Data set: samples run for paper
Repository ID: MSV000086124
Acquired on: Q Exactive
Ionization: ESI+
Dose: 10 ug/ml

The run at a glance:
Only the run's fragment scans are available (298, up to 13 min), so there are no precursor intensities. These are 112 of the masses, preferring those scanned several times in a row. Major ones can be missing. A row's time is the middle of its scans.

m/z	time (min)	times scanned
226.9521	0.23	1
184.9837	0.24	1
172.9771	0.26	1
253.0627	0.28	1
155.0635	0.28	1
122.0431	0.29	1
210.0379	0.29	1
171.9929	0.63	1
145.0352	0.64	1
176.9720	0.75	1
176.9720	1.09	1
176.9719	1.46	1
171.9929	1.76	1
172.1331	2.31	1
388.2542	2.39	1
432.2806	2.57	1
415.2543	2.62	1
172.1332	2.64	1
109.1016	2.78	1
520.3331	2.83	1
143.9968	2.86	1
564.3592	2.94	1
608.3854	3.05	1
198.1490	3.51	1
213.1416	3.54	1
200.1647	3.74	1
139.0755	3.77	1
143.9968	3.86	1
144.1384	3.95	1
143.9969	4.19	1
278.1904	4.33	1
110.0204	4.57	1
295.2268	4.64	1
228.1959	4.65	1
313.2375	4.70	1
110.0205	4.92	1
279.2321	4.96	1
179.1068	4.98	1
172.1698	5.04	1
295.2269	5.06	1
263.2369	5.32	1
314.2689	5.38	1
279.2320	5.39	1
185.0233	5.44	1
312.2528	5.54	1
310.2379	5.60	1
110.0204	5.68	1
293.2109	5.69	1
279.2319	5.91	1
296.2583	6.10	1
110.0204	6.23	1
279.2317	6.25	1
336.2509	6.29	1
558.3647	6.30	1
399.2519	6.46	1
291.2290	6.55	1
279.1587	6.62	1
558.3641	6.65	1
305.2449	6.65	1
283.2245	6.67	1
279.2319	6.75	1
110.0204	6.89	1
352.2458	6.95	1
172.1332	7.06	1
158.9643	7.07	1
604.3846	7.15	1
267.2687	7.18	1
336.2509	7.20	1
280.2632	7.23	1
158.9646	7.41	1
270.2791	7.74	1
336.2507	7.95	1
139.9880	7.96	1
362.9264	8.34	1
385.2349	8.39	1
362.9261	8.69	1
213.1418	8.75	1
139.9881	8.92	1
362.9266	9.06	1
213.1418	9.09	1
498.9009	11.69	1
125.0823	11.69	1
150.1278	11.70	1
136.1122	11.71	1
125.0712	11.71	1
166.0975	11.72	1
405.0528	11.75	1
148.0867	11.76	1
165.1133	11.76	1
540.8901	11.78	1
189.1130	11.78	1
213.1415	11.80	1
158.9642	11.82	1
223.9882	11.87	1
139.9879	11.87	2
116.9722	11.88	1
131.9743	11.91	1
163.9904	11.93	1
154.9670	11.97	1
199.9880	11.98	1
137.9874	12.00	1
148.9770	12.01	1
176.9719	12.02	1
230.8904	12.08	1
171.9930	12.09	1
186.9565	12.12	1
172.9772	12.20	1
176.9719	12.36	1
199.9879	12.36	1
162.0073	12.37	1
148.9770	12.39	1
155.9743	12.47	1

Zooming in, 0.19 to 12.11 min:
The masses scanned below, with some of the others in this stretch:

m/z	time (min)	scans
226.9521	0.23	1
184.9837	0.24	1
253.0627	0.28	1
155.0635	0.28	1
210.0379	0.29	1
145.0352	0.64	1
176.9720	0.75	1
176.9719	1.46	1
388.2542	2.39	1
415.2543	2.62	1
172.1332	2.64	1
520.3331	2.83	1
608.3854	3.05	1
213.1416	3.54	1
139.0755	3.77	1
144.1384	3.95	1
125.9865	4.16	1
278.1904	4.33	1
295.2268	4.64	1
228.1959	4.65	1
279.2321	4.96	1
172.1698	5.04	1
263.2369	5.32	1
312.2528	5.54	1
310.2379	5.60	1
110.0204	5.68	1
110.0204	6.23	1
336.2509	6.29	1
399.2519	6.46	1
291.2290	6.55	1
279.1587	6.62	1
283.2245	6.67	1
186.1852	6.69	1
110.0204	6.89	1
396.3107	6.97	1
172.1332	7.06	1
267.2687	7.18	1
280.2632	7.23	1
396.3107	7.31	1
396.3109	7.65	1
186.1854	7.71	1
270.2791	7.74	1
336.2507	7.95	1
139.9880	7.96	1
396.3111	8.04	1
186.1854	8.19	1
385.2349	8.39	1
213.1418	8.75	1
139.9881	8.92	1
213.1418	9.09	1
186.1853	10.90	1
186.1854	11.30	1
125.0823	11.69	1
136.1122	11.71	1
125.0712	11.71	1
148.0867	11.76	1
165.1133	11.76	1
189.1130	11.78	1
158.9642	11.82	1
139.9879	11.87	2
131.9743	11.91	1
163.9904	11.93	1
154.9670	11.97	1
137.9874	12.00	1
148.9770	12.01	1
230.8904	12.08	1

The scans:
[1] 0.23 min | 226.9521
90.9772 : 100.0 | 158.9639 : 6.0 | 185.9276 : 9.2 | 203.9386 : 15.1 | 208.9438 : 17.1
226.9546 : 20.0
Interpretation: Reads as salt cluster ion. (p = 0.80)

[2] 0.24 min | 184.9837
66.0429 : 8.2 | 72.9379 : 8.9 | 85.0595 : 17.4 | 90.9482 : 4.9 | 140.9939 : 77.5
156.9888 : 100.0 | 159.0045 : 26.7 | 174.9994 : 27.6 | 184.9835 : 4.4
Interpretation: Neutral losses: CO to 156.9888, CO2 to 140.9939. Formula: undetermined. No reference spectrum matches.

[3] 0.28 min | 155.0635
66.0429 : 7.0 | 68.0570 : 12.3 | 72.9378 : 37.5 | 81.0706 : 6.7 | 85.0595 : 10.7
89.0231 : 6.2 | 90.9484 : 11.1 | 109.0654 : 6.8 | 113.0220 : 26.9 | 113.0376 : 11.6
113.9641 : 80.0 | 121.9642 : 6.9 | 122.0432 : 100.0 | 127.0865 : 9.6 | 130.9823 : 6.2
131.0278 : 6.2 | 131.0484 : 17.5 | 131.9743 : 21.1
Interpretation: Formula: undetermined. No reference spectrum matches.

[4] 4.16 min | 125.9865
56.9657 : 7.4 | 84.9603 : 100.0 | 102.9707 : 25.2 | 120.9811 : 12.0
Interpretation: Probably not a sample metabolite as such: calcium adduct ion, CaC3H4NO2+. (p = 0.65)

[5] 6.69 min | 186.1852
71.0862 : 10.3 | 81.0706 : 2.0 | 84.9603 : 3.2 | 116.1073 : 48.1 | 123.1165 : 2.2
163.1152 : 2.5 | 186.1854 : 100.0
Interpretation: Likely formula C11H23NO ([M+H]+, ion C11H24NO+). (p = 0.95).
Candidates for C11H23NO [M+H]+, with the chance of each: CCC(C)CNC(=O)C(C)C(C)C (in silico), p=0.12; N-[(2S)-2-methylbutyl]hexanamide, CCCCCC(=O)NCC(C)CC, p=0.08; 3-methyl-N-(2-methylbutyl)pentanamide, CCC(C)CNC(=O)CC(C)CC, p=0.08; N-pentylhexanamide, CCCCCNC(=O)CCCCC, p=0.07; other, p=0.65
Peak assignments: 71.0862 C5H11+ loss of C6H13NO; 81.0706 C6H9+; 116.1073 C6H14NO+ loss of C5H10; 123.1165 C9H15+; 186.1854 C11H24NO+ precursor

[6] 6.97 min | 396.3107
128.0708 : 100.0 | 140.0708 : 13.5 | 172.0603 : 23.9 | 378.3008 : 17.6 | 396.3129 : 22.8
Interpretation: Composition C23H42NO4+; not identified further. (p = 1.00).
Peak assignments: 128.0708 C6H10NO2+; 140.0708 C7H10NO2+; 172.0603 C7H10NO4+; 378.3008 C23H40NO3+ loss of H2O; 396.3129 C23H42NO4+ precursor

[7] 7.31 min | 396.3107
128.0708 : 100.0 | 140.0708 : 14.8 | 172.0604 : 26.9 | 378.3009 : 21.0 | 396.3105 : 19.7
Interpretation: Composition C23H42NO4+; not identified further. (p = 1.00).
Peak assignments: 128.0708 C6H10NO2+; 140.0708 C7H10NO2+; 172.0604 C7H10NO4+; 378.3009 C23H40NO3+ loss of H2O; 396.3105 C23H42NO4+ precursor

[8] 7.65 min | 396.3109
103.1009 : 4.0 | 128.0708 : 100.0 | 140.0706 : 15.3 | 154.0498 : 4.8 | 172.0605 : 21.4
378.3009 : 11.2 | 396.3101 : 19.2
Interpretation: Composition C23H42NO4+; not identified further. (p = 1.00).
Peak assignments: 128.0708 C6H10NO2+; 140.0706 C7H10NO2+; 154.0498 C7H8NO3+; 172.0605 C7H10NO4+; 378.3009 C23H40NO3+ loss of H2O; 396.3101 C23H42NO4+ precursor

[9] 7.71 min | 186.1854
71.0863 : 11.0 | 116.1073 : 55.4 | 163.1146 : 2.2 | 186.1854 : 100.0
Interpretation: Likely formula C11H23NO ([M+H]+, ion C11H24NO+). (p = 0.99).
Candidates for C11H23NO [M+H]+, with the chance of each: CCC(C)CNC(=O)C(C)C(C)C (in silico), p=0.14; 3-methyl-N-(2-methylbutyl)pentanamide, CCC(C)CNC(=O)CC(C)CC, p=0.04; 2,3-dimethyl-N-(3-methylbutyl)butanamide, CC(C)CCNC(=O)C(C)C(C)C, p=0.03; other, p=0.79
Peak assignments: 71.0863 C5H11+ loss of C6H13NO; 116.1073 C6H14NO+ loss of C5H10; 186.1854 C11H24NO+ precursor

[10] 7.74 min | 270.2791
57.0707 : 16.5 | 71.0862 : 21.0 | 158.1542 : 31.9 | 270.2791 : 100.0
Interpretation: Likely formula C17H35NO ([M+H]+, ion C17H36NO+). (p = 0.97).
Candidates for C17H35NO [M+H]+, with the chance of each: N,N-bis(2-ethylhexyl)formamide, CCCCC(CC)CN(C=O)CC(CC)CCCC, p=0.28; N,N-dioctylformamide, CCCCCCCCN(C=O)CCCCCCCC, p=0.06; N-octylnonanamide, CCCCCCCCNC(=O)CCCCCCCC, p=0.04; other, p=0.62
Peak assignments: 57.0707 C4H9+; 71.0862 C5H11+ loss of C12H25NO; 158.1542 C9H20NO+ loss of C8H16; 270.2791 C17H36NO+ precursor

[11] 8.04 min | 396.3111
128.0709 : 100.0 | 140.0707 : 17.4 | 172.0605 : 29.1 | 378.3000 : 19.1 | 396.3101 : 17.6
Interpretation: Composition C23H42NO4+; not identified further. (p = 1.00).
Peak assignments: 128.0709 C6H10NO2+; 140.0707 C7H10NO2+; 172.0605 C7H10NO4+; 378.3000 C23H40NO3+ loss of H2O; 396.3101 C23H42NO4+ precursor

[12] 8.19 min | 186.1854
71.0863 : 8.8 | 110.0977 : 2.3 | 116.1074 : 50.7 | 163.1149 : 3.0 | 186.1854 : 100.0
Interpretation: Likely formula C11H23NO ([M+H]+, ion C11H24NO+). (p = 0.99).
Candidates for C11H23NO [M+H]+, with the chance of each: CCC(C)CNC(=O)C(C)C(C)C (in silico), p=0.14; 3-methyl-N-(2-methylbutyl)pentanamide, CCC(C)CNC(=O)CC(C)CC, p=0.04; 2,3-dimethyl-N-(3-methylbutyl)butanamide, CC(C)CCNC(=O)C(C)C(C)C, p=0.03; other, p=0.79
Peak assignments: 71.0863 C5H11+ loss of C6H13NO; 116.1074 C6H14NO+ loss of C5H10; 186.1854 C11H24NO+ precursor

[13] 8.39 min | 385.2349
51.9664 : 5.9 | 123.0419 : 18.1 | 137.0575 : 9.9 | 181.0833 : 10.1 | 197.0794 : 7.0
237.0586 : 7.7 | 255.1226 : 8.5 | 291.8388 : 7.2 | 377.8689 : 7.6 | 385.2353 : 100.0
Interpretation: Tentative composition C22H34NaO4+. (p = 0.72).
Peak assignments: 123.0419 C5H8NaO2+; 137.0575 C6H10NaO2+; 181.0833 C8H14NaO3+; 197.0794 C8H14NaO4+ loss of C14H20; 385.2353 C22H34NaO4+ precursor

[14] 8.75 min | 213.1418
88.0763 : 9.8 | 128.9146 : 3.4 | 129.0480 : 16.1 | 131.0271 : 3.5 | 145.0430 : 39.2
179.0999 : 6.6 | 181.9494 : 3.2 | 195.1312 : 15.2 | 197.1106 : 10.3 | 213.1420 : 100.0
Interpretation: Neutral losses: H2O to 195.1312. Formula: undetermined. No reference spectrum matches.

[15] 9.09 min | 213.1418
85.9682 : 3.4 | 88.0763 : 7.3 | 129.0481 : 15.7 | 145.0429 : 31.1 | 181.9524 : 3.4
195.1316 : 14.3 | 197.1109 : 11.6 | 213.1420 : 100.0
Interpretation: Neutral losses: H2O to 195.1316. Formula: undetermined. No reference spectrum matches.

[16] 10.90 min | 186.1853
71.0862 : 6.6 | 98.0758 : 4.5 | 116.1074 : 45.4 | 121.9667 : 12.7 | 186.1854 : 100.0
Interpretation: Likely formula C11H23NO ([M+H]+, ion C11H24NO+). (p = 0.93).
Peak assignments: 71.0862 C5H11+ loss of C6H13NO; 116.1074 C6H14NO+ loss of C5H10; 186.1854 C11H24NO+ precursor

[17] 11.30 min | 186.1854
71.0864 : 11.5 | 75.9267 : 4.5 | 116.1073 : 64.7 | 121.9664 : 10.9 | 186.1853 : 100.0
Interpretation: Likely formula C11H23NO ([M+H]+, ion C11H24NO+). (p = 0.93).
Peak assignments: 71.0864 C5H11+ loss of C6H13NO; 116.1073 C6H14NO+ loss of C5H10; 186.1853 C11H24NO+ precursor

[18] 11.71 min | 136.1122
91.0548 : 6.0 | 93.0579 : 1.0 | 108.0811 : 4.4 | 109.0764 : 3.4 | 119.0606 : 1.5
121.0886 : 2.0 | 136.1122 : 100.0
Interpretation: Composition C9H14N+; not identified further. (p = 1.00).
Peak assignments: 91.0548 C7H7+ loss of C2H7N; 108.0811 C7H10N+ loss of C2H4; 121.0886 C8H11N+•; 136.1122 C9H14N+ precursor

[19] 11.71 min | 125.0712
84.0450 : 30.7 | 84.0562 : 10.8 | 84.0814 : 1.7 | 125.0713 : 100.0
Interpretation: Composition C6H9N2O+; not identified further. (p = 1.00).
Peak assignments: 84.0450 C4H6NO+ loss of C2H3N; 125.0713 C6H9N2O+ precursor

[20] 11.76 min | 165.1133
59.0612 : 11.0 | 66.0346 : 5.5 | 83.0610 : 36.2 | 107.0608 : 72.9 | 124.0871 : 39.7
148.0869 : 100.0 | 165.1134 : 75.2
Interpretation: Composition C8H13N4+; not identified further. (p = 1.00).
Peak assignments: 59.0612 C2H7N2+ loss of C6H6N2; 66.0346 C4H4N+ loss of C4H9N3; 83.0610 C4H7N2+ loss of C4H6N2; 107.0608 C6H7N2+ loss of C2H6N2; 124.0871 C6H10N3+ loss of C2H3N; 148.0869 C8H10N3+ loss of NH3; 165.1134 C8H13N4+ precursor

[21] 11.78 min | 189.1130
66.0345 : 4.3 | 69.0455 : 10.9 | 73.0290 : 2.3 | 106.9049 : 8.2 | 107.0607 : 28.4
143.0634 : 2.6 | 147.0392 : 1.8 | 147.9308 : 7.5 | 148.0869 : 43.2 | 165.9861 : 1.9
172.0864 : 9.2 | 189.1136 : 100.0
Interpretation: Composition C10H13N4+; not identified further. This scan alone may not settle the call. (p = 0.97).
Peak assignments: 66.0345 C4H4N+ loss of C6H9N3; 69.0455 C3H5N2+ loss of C7H8N2; 107.0607 C6H7N2+ loss of C4H6N2; 148.0869 C8H10N3+ loss of C2H3N; 189.1136 C10H13N4+ precursor

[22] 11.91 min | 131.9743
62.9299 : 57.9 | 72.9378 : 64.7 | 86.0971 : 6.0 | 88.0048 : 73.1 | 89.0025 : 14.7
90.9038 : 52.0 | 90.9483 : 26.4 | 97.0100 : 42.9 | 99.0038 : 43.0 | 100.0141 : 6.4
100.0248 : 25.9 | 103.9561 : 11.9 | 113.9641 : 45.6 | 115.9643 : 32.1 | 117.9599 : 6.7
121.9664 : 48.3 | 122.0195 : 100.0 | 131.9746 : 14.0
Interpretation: Neutral losses: H2O to 113.9641. Formula: undetermined. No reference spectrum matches.

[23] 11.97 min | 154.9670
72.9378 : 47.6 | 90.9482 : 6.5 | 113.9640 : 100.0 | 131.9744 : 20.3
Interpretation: Reads as inorganic or metal-containing ion. (p = 0.80)

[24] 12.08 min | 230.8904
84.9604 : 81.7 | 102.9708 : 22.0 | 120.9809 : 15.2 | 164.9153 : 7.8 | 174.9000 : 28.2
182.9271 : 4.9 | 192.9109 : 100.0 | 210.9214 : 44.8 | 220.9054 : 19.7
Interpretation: Reads as inorganic or metal-containing ion. (p = 0.80)

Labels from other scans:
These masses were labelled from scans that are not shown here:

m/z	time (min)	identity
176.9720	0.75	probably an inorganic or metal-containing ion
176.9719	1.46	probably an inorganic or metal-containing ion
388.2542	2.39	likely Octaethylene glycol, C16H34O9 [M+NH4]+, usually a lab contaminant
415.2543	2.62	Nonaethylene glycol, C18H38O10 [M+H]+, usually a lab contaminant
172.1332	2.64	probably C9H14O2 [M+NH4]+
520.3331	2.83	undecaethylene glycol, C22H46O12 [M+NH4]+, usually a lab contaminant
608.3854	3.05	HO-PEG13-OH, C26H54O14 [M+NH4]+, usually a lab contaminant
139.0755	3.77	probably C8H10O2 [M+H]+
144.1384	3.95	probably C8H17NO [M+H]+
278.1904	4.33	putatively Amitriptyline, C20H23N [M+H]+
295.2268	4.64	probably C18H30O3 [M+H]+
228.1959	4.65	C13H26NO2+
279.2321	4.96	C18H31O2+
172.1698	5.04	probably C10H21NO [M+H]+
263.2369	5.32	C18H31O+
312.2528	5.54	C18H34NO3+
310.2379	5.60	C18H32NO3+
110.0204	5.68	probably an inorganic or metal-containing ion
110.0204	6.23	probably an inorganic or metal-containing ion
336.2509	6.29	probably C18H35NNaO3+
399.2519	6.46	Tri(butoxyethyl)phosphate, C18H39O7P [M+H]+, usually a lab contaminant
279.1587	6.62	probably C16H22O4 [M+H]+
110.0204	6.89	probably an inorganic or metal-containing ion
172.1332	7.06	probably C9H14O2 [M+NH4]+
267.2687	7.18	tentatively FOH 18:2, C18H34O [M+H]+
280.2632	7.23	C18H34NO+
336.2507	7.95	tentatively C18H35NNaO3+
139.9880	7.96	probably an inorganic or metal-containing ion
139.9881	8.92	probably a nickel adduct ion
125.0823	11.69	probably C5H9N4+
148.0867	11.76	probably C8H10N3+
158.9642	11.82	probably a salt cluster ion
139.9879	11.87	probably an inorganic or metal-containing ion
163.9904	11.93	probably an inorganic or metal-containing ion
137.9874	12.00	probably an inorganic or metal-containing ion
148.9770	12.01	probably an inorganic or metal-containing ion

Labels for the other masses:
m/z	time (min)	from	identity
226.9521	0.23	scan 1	probably a salt cluster ion
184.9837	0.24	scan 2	no label
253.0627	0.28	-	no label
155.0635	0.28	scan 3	no label
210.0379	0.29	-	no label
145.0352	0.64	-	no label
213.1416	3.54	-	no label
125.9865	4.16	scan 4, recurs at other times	probably a calcium adduct ion (perhaps background, or a peak's tail)
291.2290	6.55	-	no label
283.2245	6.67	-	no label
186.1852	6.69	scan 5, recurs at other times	probably C11H23NO [M+H]+ (perhaps background, or a peak's tail)
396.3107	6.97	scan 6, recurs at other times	C23H42NO4+ (perhaps background, or a peak's tail)
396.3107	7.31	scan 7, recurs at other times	C23H42NO4+ (perhaps background, or a peak's tail)
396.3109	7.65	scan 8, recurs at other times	C23H42NO4+ (perhaps background, or a peak's tail)
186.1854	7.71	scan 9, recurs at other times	probably C11H23NO [M+H]+ (perhaps background, or a peak's tail)
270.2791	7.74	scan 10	probably C17H35NO [M+H]+
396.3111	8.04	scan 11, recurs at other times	C23H42NO4+ (perhaps background, or a peak's tail)
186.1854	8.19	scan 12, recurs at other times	probably C11H23NO [M+H]+ (perhaps background, or a peak's tail)
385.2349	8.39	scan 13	tentatively C22H34NaO4+
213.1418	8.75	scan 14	no label
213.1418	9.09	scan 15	no label
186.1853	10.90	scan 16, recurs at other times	probably C11H23NO [M+H]+ (perhaps background, or a peak's tail)
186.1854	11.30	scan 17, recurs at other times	probably C11H23NO [M+H]+ (perhaps background, or a peak's tail)
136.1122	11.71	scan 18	C9H14N+
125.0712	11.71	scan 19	C6H9N2O+
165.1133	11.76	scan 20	C8H13N4+
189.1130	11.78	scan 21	probably C10H13N4+
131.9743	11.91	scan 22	no label
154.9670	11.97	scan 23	probably an inorganic or metal-containing ion
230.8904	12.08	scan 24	probably an inorganic or metal-containing ion